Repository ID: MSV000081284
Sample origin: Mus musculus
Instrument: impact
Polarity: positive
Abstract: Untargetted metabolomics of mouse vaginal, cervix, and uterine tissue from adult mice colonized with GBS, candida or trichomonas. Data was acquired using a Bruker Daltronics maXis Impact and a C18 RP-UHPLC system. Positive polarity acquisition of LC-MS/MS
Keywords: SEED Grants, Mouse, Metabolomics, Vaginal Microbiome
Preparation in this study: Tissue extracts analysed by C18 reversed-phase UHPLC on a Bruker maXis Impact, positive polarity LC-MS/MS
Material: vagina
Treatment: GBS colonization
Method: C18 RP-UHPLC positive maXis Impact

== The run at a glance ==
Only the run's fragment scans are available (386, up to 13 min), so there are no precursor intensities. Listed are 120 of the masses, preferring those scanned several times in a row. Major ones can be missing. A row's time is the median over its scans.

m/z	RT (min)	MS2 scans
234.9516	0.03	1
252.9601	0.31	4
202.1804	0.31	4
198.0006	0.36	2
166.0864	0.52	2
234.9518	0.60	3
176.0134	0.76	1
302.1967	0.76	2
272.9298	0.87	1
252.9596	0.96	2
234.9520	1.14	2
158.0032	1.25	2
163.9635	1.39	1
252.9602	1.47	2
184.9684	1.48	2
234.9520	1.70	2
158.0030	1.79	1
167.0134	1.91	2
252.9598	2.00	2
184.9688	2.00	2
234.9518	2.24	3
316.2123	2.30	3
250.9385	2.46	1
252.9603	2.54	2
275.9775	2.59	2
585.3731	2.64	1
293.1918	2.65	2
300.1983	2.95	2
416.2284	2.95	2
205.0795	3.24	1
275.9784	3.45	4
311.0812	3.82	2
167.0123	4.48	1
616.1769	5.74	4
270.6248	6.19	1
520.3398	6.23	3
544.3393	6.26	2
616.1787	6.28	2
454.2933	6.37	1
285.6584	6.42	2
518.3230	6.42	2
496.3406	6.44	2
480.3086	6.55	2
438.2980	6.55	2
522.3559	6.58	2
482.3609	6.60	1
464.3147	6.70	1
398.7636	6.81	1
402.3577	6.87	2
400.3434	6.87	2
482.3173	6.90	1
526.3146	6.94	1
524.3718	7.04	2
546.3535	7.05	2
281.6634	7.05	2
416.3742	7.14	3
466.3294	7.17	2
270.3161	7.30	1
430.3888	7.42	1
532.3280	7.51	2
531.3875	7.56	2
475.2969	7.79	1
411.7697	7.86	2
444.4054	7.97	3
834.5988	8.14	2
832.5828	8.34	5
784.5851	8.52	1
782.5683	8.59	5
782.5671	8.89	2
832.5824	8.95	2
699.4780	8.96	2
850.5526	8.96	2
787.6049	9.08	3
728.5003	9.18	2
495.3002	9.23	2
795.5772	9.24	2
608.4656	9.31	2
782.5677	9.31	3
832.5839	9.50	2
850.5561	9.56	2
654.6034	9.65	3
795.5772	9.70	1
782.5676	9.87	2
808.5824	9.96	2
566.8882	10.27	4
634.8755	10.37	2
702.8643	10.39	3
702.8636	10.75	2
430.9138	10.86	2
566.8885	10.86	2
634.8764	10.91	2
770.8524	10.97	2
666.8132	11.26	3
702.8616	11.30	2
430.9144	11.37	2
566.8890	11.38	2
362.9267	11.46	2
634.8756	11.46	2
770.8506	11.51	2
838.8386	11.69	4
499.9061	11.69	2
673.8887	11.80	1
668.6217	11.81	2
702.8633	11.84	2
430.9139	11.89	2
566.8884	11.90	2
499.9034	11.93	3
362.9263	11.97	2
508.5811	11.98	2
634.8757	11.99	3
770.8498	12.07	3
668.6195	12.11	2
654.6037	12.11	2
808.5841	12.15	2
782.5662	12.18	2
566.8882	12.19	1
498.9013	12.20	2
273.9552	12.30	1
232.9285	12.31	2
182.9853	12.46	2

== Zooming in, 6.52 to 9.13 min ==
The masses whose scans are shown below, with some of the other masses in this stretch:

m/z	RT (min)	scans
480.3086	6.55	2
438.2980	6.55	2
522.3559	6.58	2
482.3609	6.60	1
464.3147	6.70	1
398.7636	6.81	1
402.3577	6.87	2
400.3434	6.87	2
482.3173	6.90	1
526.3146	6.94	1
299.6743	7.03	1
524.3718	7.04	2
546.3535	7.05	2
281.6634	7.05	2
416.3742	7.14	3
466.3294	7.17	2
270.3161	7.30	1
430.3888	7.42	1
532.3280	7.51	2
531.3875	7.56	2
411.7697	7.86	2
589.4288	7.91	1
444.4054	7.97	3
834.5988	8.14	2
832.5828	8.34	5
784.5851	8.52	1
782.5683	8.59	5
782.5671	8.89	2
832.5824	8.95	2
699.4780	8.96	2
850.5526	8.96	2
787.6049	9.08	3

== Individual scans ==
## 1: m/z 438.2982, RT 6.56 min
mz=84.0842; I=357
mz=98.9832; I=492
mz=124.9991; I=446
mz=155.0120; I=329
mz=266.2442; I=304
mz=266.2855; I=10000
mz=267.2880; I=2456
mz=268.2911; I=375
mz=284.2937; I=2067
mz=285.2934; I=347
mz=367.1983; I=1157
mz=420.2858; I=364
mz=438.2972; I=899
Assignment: Composition C21H45NO6P+; not identified further.

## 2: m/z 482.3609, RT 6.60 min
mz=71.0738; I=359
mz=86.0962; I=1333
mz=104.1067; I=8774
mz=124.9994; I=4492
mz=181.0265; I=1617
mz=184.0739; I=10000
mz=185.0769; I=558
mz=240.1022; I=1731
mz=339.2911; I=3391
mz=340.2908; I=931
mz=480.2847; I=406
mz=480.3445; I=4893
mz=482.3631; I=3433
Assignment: Likely the lipid LPC O-16:0 (C24H52NO6P, [M+H]+).
Peak assignments: 482.3631: precursor; 184.0739: C5H15NO4P+; 181.0265: C5H10O5P+; 124.9994: C2H6O4P+; 104.1067: C5H14NO+; 86.0962: C5H12N+

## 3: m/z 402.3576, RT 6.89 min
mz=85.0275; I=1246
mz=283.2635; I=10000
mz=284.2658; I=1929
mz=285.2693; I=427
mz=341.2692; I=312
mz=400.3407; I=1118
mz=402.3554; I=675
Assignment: Tentatively 2-hexadecanoyloxyethyl-bis(2-hydroxyethyl)-methylazanium, CCCCCCCCCCCCCCCC(=O)OCC[N+](C)(CCO)CCO or a related isomer (C23H48NO4, [M]+). A better scan would help confirm this.
Peak assignments: 402.3554: precursor; 283.2635: C18H35O2+; 85.0275: C4H5O2+

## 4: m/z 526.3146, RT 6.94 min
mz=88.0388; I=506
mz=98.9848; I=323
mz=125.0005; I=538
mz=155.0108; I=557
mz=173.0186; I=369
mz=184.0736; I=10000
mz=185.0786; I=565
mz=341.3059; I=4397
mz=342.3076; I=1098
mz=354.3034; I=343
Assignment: A weak lead: LPS 18:0, C24H48NO9P, [M+H]+.
Peak assignments: 341.3059: C21H41O3+; 184.0736: C5H15NO4P+; 155.0108: C3H8O5P+; 125.0005: C2H6O4P+; 88.0388: C3H6NO2+

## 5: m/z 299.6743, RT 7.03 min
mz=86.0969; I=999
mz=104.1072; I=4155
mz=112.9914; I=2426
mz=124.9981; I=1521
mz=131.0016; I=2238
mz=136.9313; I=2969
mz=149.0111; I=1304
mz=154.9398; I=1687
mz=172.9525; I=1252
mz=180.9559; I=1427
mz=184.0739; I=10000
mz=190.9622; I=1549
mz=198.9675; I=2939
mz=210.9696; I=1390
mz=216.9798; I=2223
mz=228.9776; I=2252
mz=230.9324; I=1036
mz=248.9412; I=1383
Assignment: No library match. No confident formula.

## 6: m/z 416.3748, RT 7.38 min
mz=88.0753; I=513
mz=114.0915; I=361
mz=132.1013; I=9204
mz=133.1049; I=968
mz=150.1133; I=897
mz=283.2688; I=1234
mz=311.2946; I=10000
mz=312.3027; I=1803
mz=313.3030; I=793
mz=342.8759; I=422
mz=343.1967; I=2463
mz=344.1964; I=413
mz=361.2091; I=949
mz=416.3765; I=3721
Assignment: Tentatively CCCCCCCCCCCCCCCCCC(=O)OCCN(CCO)CCO or a related isomer (C24H49NO4, [M+H]+). Class: Fatty Acyls.
Peak assignments: 416.3765: precursor; 311.2946: C20H39O2+; 150.1133: C6H16NO3+; 132.1013: C6H14NO2+; 88.0753: C4H10NO+

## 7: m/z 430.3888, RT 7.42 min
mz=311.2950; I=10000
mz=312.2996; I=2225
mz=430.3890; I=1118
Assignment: Tentatively bis(2-hydroxyethyl)-methyl-(2-octadecanoyloxyethyl)azanium, CCCCCCCCCCCCCCCCCC(=O)OCC[N+](C)(CCO)CCO or a related isomer (C25H52NO4, [M]+).
Peak assignments: 430.3890: precursor; 311.2950: C20H39O2+

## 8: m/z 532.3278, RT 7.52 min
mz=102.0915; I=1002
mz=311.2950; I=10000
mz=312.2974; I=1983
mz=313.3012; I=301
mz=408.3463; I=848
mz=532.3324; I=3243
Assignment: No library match. Tentative formulas, best first: C25H51NNaO7S+, score 0.09.

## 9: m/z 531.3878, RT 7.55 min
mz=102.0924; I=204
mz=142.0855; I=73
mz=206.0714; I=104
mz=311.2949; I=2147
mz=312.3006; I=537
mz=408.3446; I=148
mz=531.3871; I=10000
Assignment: Likely formula C27H56O8 ([M+Na]+, ion C27H56NaO8+). Class: Organooxygen compounds. This ion alone may not settle the call.
Peak assignments: 531.3871: precursor; 311.2949: C20H39O2+

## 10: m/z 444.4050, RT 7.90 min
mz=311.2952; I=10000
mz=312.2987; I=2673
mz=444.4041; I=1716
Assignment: Best ion formula, uncertain: C26H54NO4+.
Peak assignments: 444.4041: precursor; 311.2952: C20H39O2+
Ranked candidates for C26H54NO4 [M]+: 11% CCCCCCCCCCCCCCCCCC(=O)OCC[N+](C)(C)CCOCCO (in silico); 89% something else

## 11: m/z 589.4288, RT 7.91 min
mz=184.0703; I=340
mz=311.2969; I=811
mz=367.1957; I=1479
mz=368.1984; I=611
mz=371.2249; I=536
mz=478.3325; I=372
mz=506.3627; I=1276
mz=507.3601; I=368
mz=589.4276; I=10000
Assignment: Best ion formula, uncertain: C32H61O9+. A better scan would help confirm this.

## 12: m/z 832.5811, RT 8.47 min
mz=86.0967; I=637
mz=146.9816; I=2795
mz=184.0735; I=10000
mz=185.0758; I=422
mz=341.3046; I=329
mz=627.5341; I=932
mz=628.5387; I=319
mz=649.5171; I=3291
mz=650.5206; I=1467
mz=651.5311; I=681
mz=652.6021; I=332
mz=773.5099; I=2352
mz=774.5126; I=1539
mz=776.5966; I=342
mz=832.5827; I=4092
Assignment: Best ion formula, uncertain: C46H84NNaO8P+. Class: Glycerophospholipids.
Peak assignments: 832.5827: precursor; 773.5099: C43H75NaO8P+ loss of C3H9N; 146.9816: C2H5NaO4P+; 86.0967: C5H12N+

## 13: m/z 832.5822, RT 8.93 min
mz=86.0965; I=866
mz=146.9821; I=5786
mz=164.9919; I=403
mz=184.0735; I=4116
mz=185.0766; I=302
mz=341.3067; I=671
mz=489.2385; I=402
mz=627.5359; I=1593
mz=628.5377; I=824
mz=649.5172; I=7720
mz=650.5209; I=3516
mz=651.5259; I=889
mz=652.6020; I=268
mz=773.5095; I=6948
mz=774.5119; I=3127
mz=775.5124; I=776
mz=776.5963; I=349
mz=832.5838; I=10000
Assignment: Best ion formula, uncertain: C46H84NNaO8P+. Class: Glycerophospholipids.
Peak assignments: 832.5838: precursor; 773.5095: C43H75NaO8P+ loss of C3H9N; 628.5377: C35H76NNaO4P+; 627.5359: C41H71O4+; 489.2385: C25H39NaO6P+; 164.9919: C2H7NaO5P+; 146.9821: C2H5NaO4P+; 86.0965: C5H12N+

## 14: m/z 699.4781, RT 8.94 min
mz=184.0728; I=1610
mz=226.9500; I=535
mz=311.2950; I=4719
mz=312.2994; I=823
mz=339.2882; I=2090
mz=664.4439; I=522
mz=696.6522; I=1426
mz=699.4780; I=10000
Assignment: A weak lead: PC 30:4, C38H68NO8P, [M+H]+. The selected precursor is its M+1 isotope peak.

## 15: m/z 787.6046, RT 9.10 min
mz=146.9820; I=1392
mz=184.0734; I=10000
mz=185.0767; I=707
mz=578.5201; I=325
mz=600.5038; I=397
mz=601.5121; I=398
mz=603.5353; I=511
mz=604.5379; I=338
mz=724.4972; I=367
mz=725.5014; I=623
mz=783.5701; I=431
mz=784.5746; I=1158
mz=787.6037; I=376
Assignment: Composition C44H85NO8P+; not identified further. Class: Glycerophospholipids. The selected precursor is its M+1 isotope peak.

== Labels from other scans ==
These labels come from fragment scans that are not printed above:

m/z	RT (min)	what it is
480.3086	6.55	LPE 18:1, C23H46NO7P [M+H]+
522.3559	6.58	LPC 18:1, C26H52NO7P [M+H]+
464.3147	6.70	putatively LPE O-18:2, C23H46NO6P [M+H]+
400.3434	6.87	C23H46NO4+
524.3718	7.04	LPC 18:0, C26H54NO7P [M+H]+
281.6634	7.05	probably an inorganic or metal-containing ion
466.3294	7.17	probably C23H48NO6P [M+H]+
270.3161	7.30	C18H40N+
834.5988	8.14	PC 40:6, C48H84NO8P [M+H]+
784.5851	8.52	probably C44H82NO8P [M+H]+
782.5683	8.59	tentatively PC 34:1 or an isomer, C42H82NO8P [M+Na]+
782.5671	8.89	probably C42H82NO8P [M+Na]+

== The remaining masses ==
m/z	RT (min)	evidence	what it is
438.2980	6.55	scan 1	probably C21H45NO6P+
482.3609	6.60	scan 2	likely LPC O-16:0, C24H52NO6P [M+H]+
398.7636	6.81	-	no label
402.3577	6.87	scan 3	tentatively 2-hexadecanoyloxyethyl-bis(2-hydroxyethyl)-methylazanium or an isomer, C23H48NO4 [M]+, usually a lab contaminant
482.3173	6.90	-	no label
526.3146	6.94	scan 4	tentatively LPS 18:0, C24H48NO9P [M+H]+
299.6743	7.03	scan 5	no label
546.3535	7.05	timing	probably [M+Na]+ of the molecule that gives 524.3718 (LPC 18:0)
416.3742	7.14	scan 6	tentatively CCCCCCCCCCCCCCCCCC(=O)OCCN(CCO)CCO or an isomer, C24H49NO4 [M+H]+, usually a lab contaminant
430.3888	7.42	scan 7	tentatively bis(2-hydroxyethyl)-methyl-(2-octadecanoyloxyethyl)azanium or an isomer, C25H52NO4 [M]+, usually a lab contaminant
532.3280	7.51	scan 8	no label
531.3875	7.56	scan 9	probably C27H56O8 [M+Na]+
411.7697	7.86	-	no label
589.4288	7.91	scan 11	tentatively C32H61O9+
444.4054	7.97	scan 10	tentatively C26H54NO4+
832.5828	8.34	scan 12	tentatively C46H84NNaO8P+
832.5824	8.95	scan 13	tentatively C46H84NNaO8P+
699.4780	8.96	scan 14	perhaps an isotope peak of C38H69NO8P+
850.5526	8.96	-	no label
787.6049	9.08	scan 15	perhaps an isotope peak of C44H85NO8P+

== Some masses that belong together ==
- At 7.04 min, 2 masses probably come from one molecule, LPC 18:0 (C26H54NO7P): 524.3718 [M+H]+ and 546.3535 [M+Na]+.